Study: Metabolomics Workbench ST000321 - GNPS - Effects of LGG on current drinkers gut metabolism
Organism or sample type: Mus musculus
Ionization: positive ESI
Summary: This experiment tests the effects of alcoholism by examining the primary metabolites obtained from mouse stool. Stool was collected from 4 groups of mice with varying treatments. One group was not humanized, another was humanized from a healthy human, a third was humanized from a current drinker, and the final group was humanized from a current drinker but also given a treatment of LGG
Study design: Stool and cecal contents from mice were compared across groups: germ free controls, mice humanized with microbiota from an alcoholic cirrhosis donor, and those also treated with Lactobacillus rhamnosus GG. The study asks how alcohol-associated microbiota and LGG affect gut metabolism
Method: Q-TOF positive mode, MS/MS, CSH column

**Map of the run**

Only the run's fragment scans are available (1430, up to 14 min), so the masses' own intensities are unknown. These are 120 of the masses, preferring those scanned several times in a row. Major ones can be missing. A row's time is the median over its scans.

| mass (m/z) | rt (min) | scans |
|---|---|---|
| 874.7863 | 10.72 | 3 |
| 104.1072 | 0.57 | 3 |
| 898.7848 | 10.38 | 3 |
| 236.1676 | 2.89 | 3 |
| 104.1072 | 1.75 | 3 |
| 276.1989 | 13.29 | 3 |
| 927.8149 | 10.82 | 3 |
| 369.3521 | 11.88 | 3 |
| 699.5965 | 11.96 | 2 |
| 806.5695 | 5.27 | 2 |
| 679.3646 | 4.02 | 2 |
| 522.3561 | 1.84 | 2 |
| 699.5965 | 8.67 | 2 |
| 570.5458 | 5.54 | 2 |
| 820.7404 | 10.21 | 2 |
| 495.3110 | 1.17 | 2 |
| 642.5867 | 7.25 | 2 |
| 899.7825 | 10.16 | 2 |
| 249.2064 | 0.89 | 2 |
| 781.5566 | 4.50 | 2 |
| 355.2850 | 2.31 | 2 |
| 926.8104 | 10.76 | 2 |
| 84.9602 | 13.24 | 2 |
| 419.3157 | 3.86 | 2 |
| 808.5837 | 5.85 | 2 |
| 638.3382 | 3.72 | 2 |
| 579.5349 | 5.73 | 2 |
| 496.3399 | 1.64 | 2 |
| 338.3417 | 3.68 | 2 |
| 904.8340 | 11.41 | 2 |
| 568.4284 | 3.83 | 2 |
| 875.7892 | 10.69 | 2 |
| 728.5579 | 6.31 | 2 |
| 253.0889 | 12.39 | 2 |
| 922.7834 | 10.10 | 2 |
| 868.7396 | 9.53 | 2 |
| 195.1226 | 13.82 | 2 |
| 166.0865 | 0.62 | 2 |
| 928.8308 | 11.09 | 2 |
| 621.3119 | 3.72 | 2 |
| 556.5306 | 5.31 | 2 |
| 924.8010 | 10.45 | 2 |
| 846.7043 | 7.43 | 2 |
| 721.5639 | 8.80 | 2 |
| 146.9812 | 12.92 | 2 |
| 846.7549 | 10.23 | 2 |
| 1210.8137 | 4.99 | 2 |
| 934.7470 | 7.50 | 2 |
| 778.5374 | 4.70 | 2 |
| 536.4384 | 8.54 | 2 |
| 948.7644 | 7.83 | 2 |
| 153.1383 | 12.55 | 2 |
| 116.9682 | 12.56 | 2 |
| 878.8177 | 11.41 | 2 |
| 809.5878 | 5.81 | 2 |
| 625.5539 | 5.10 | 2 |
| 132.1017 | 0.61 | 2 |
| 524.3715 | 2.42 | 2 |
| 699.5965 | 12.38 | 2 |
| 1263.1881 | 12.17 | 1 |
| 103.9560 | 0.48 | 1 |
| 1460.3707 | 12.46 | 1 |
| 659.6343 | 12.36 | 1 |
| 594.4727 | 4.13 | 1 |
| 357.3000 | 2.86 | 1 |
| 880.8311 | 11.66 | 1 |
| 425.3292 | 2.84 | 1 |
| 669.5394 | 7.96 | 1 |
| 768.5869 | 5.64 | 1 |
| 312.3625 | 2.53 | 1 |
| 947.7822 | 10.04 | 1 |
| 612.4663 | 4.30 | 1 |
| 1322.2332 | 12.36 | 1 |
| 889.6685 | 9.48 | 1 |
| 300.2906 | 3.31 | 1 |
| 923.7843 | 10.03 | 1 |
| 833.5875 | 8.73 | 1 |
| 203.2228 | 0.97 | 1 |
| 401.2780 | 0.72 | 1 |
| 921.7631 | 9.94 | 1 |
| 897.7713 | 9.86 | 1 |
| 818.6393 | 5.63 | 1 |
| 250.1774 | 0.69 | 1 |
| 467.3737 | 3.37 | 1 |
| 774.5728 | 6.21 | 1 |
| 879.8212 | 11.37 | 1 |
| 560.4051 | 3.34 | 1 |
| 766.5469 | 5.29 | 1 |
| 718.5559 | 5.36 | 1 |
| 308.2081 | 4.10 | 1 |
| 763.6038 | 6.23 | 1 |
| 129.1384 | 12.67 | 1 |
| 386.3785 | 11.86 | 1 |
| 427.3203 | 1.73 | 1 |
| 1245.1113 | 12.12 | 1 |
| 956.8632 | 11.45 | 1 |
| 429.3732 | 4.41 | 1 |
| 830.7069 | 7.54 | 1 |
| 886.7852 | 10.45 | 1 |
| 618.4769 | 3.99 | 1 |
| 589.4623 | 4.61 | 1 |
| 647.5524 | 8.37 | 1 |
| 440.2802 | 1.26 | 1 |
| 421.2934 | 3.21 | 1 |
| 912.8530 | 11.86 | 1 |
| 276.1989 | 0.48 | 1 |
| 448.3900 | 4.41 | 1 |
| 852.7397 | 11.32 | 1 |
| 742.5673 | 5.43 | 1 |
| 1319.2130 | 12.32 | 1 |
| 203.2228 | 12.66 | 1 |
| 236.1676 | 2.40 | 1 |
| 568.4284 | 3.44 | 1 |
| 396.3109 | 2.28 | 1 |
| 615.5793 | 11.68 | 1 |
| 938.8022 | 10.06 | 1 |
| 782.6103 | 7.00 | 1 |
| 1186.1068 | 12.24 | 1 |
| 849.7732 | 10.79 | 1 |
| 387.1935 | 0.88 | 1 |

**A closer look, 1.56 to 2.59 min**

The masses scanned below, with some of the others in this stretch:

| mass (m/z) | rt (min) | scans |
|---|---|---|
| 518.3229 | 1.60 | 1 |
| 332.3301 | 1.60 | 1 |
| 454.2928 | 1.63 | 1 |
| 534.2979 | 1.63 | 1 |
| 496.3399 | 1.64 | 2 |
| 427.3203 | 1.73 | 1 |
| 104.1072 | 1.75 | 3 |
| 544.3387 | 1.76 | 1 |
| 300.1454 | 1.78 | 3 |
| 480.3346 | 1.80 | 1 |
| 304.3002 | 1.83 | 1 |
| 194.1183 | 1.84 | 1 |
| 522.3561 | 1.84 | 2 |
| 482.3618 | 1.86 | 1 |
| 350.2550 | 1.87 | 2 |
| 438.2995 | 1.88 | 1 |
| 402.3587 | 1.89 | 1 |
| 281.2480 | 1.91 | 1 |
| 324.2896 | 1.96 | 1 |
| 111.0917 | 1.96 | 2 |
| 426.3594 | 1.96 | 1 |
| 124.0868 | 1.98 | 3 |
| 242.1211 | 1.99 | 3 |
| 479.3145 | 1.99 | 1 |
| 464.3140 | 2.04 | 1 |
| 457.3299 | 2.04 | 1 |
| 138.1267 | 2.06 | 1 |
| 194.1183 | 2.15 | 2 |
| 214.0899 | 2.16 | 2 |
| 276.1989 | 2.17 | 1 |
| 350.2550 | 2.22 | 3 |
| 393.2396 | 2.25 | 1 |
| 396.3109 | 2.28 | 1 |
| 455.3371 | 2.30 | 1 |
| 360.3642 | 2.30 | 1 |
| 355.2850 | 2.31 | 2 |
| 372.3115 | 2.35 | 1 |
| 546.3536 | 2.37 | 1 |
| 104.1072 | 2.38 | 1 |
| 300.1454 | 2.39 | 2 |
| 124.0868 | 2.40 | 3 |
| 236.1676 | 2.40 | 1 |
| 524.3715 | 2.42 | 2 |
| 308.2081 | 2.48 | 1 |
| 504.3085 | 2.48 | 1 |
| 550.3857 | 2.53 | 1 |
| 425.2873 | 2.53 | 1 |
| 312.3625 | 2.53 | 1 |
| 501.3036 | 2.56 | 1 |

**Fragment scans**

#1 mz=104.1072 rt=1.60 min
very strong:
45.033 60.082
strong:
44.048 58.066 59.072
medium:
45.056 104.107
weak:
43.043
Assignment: Composition C5H14NO+; not identified further. Possibly formed in the source.

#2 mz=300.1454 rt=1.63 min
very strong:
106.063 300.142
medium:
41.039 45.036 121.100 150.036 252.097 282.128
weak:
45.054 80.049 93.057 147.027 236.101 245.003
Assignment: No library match. Formula: undetermined. By mass alone: 80.049 C5H6N+, 41.039 C3H5+.

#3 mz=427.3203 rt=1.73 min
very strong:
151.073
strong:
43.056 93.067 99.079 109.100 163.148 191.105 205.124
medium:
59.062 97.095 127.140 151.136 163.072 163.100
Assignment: Tentative composition C28H43O3+. Some main peaks are unassigned, so the spectrum may be mixed.

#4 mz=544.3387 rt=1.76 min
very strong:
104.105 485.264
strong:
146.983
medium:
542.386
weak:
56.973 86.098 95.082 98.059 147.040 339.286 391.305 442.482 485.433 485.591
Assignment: Composition C26H52NNaO7P+; not identified further. This ion alone may not settle the call.

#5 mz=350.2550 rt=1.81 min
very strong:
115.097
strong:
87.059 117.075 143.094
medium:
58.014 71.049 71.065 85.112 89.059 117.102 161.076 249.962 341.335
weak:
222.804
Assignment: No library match. Formula: undetermined. By mass alone: 117.102 C5H13N2O+, 115.097 C4H11N4+, 89.059 C4H9O2+, 71.049 C4H7O+. Often a marker: 89.059 (polyethylene glycol unit); isomers are possible.

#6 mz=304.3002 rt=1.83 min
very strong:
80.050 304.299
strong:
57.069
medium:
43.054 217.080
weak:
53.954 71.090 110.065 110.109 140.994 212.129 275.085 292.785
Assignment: [M]+ of C21H38N: Cetylpyridinium, CCCCCCCCCCCCCCCC[n+]1ccccc1, or an isomer much like it. (p = 0.93).
Fragment ions:
43.054 C3H7+
57.069 C4H9+
80.050 C5H6N+
304.299 C21H38N+ precursor

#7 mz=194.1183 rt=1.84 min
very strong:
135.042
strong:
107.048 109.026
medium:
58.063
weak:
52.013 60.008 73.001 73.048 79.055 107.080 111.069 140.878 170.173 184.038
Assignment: Tentative composition C11H16NO2+. A better scan would help confirm this. Some main peaks are unassigned, so the spectrum may be mixed.

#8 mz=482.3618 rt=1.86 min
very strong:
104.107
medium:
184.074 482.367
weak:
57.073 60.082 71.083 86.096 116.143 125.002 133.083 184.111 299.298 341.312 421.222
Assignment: Lipid LPC O-16:0 (C24H52NO6P, [M+H]+), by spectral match. The spectrum gives chain length, not branching or attachment site.
Fragment ions:
86.096 C5H12N+
104.107 C5H14NO+

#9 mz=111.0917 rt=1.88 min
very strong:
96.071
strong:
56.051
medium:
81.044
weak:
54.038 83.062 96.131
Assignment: Composition C6H11N2+; not identified further. A better scan would help confirm this. Some main peaks are unassigned, so the spectrum may be mixed.

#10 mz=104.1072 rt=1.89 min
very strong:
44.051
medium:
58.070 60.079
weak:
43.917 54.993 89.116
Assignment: Composition C5H14NO+; not identified further. A better scan would help confirm this. Some main peaks are unassigned, so the spectrum may be mixed.

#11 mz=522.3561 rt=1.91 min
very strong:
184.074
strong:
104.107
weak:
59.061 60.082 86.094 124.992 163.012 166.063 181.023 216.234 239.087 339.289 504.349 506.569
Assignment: [M+H]+ of LPC 18:1, C26H52NO7P (rule-based lipid annotation). The chain is known only by its carbons and double bonds.
Fragment ions:
104.107 C5H14NO+

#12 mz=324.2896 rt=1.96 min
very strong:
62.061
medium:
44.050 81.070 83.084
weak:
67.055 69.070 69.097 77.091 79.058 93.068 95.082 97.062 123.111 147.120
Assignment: [M+H]+ of NAE 18:2, C20H37NO2 (rule-based lipid annotation). The chain is known only by its carbons and double bonds.
Fragment ions:
44.050 C2H6N+
81.070 C6H9+
83.084 C6H11+

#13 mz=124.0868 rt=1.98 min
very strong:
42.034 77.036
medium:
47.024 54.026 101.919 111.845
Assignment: C6H10N3+; most likely C6H9N3 as [M+H]+. No structure assigned. Some main peaks are unassigned, so the spectrum may be mixed.

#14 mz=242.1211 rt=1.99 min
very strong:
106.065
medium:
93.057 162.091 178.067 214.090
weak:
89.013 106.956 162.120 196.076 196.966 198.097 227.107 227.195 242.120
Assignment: C12H20NO2S+; most likely C12H19NO2S as [M+H]+. No structure assigned. A better scan would help confirm this. (p = 0.90).
Fragment ions:
93.057 C6H7N+•
106.065 C7H8N+ loss of C5H12O2S
162.091 C10H12NO+
242.120 C12H20NO2S+ precursor

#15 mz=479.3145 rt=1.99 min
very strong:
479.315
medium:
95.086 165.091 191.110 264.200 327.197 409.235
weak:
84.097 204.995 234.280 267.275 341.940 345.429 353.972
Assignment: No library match. Formula: undetermined. By mass alone: 165.091 C10H13O2+, 95.086 C7H11+.

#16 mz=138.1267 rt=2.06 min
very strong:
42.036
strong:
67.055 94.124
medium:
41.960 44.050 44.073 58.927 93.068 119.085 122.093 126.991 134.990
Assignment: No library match. Formula: undetermined. Losses from the precursor: C2H7N to 93.068.

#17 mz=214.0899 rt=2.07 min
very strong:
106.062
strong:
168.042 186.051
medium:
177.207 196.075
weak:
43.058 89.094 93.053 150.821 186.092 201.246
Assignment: Tentative composition C10H16NO2S+. This spectrum alone may not be enough to confirm it. Some main peaks are unassigned, so the spectrum may be mixed.

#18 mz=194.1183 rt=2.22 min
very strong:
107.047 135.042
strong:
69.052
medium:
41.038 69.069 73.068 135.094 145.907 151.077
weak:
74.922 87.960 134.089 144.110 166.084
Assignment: Tentative composition C11H16NO2+. Some main peaks are unassigned, so the spectrum may be mixed.

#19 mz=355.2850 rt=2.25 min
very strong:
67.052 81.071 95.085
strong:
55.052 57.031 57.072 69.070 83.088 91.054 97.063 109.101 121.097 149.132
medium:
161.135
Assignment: Composition C21H39O4+; not identified further. Some main peaks are unassigned, so the spectrum may be mixed.

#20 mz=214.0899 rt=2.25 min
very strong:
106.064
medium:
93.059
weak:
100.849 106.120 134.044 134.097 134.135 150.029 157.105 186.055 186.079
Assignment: C10H16NO2S+; most likely C10H15NO2S as [M+H]+. No structure assigned. A better scan would help confirm this. (p = 0.86).
Fragment ions:
106.064 C7H8N+ loss of C3H8O2S

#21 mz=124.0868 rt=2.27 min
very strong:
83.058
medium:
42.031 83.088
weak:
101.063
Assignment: Composition C6H10N3+; not identified further. Some main peaks are unassigned, so the spectrum may be mixed.

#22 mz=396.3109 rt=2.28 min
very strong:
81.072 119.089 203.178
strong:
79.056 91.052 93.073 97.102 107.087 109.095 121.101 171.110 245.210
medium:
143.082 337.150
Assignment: C23H42NO4+; most likely C23H38O4 as [M+NH4]+. No structure assigned. Some main peaks are unassigned, so the spectrum may be mixed.

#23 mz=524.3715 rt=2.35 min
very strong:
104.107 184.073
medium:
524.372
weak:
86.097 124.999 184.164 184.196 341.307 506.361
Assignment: Level 3: LPC 18:0 | C26H54NO7P | [M+H]+.
Fragment ions:
104.107 C5H14NO+
184.073 C5H15NO4P+
524.372 C26H55NO7P+ precursor

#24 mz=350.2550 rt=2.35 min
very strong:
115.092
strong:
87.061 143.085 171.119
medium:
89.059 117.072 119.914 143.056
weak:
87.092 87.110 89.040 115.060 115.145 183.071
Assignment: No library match. Formula: undetermined. By mass alone: 143.085 C11H11+, 89.059 C4H9O2+. Often a marker: 89.059 (polyethylene glycol unit); isomers are possible.

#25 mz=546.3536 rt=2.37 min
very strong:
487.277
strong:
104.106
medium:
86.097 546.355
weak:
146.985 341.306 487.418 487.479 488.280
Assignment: Elutes with scan 23, and the two masses fit one molecule, C26H54NO7P, as [M+H]+ there and [M+Na]+ here. LPC 18:0, C26H54NO7P, [M+Na]+ (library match). The spectrum gives chain length, not branching or attachment site.
Fragment ions:
86.097 C5H12N+
104.106 C5H14NO+
487.277 C23H45NaO7P+ loss of C3H9N
546.355 C26H54NNaO7P+ precursor

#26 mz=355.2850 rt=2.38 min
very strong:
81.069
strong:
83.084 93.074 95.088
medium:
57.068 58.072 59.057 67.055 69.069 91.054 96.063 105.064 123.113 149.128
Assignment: Composition C21H39O4+; not identified further. Some main peaks are unassigned, so the spectrum may be mixed.

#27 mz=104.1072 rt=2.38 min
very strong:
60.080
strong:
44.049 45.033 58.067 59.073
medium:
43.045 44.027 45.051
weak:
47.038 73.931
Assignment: Level 2: Choline | C5H14NO | [M]+ | C[N+](C)(C)CCO.
Fragment ions:
44.049 C2H6N+ loss of C3H8O
45.033 C2H5O+ loss of C3H9N
60.080 C3H10N+ protonated trimethylamine

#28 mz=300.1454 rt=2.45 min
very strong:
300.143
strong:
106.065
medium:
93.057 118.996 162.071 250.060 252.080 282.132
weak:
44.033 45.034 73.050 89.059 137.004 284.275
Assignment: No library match. Tentative formulas, best first: C14H22NO6+, score 0.53. The first would be C14H21NO6 as [M+H]+. Assuming C14H22NO6+: fragments: 282.132 C14H20NO5+, 118.996 C3H3O5+, 106.065 C7H8N+, 89.059 C4H9O2+.

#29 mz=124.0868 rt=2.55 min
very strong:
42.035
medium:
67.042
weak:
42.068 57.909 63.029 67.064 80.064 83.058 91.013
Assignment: Composition C6H10N3+; not identified further. A better scan would help confirm this.

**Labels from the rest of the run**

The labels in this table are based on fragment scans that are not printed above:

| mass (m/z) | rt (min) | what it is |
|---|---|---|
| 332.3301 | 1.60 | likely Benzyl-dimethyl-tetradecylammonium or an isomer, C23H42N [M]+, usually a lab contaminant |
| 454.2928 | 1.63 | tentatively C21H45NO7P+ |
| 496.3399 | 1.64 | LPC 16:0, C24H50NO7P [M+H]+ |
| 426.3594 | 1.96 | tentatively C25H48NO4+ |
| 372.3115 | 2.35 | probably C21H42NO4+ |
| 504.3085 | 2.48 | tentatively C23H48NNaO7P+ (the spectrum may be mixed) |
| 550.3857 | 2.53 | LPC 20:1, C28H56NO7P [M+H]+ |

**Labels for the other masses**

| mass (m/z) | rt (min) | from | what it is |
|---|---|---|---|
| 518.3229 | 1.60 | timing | probably [M+Na]+ of the molecule that gives 496.3399 (LPC 16:0) |
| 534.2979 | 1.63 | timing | probably [M+K]+ of the molecule that gives 496.3399 (LPC 16:0) |
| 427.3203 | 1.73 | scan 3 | tentatively C28H43O3+ (the spectrum may be mixed) |
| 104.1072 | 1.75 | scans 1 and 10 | probably C5H14NO+ |
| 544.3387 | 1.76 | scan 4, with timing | probably [M+Na]+ of the molecule that gives 522.3561 (LPC 18:1) |
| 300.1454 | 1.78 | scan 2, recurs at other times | unknown (perhaps background, or a peak's tail) |
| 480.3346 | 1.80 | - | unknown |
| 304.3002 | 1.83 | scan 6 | Cetylpyridinium or an isomer, C21H38N [M]+, usually a lab contaminant |
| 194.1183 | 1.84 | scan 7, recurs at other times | tentatively C11H16NO2+ (the spectrum may be mixed) (perhaps background, or a peak's tail) |
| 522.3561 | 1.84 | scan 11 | LPC 18:1, C26H52NO7P [M+H]+ |
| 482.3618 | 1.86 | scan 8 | putatively LPC O-16:0, C24H52NO6P [M+H]+ |
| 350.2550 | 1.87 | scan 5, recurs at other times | unknown (perhaps background, or a peak's tail) |
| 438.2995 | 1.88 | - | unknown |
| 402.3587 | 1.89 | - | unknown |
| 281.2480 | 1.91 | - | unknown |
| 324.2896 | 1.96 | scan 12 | NAE 18:2, C20H37NO2 [M+H]+ |
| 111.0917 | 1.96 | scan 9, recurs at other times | probably C6H11N2+ (the spectrum may be mixed) (perhaps background, or a peak's tail) |
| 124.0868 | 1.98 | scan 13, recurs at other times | probably C6H9N3 [M+H]+ (the spectrum may be mixed) (perhaps background, or a peak's tail) |
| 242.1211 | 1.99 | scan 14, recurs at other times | probably C12H19NO2S [M+H]+ (perhaps background, or a peak's tail) |
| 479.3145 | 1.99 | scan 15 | unknown |
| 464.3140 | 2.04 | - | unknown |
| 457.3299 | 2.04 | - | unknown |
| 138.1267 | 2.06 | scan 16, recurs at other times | unknown (perhaps background, or a peak's tail) |
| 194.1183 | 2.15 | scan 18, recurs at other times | tentatively C11H16NO2+ (the spectrum may be mixed) (perhaps background, or a peak's tail) |
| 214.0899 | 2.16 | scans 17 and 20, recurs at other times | probably C10H15NO2S [M+H]+ (perhaps background, or a peak's tail) |
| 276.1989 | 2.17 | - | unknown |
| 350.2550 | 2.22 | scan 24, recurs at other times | unknown (perhaps background, or a peak's tail) |
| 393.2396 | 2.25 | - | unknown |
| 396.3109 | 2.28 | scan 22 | probably C23H38O4 [M+NH4]+ (the spectrum may be mixed) |
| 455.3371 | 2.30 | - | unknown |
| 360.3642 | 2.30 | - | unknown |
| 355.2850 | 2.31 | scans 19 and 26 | probably C21H39O4+ (the spectrum may be mixed) |
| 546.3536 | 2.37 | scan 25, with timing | probably [M+Na]+ of the molecule that gives 524.3715 (LPC 18:0) |
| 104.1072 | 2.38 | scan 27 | putatively Choline, C5H14NO [M]+ |
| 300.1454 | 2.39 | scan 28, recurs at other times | unknown (perhaps background, or a peak's tail) |
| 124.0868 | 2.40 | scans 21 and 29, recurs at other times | probably C6H10N3+ (the spectrum may be mixed) (perhaps background, or a peak's tail) |
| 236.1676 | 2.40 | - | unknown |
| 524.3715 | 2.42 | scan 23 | LPC 18:0, C26H54NO7P [M+H]+ |
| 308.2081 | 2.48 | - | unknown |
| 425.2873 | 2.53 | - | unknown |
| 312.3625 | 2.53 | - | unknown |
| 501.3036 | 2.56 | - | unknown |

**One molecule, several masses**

- At 1.64 min, 3 masses probably come from one molecule, LPC 16:0 (C24H50NO7P): 496.3399 [M+H]+, 518.3229 [M+Na]+ and 534.2979 [M+K]+.
- At 1.84 min, 2 masses probably come from one molecule, LPC 18:1 (C26H52NO7P): 522.3561 [M+H]+ and 544.3387 [M+Na]+.
- At 2.42 min, 2 masses probably come from one molecule, LPC 18:0 (C26H54NO7P): 524.3715 [M+H]+ and 546.3536 [M+Na]+.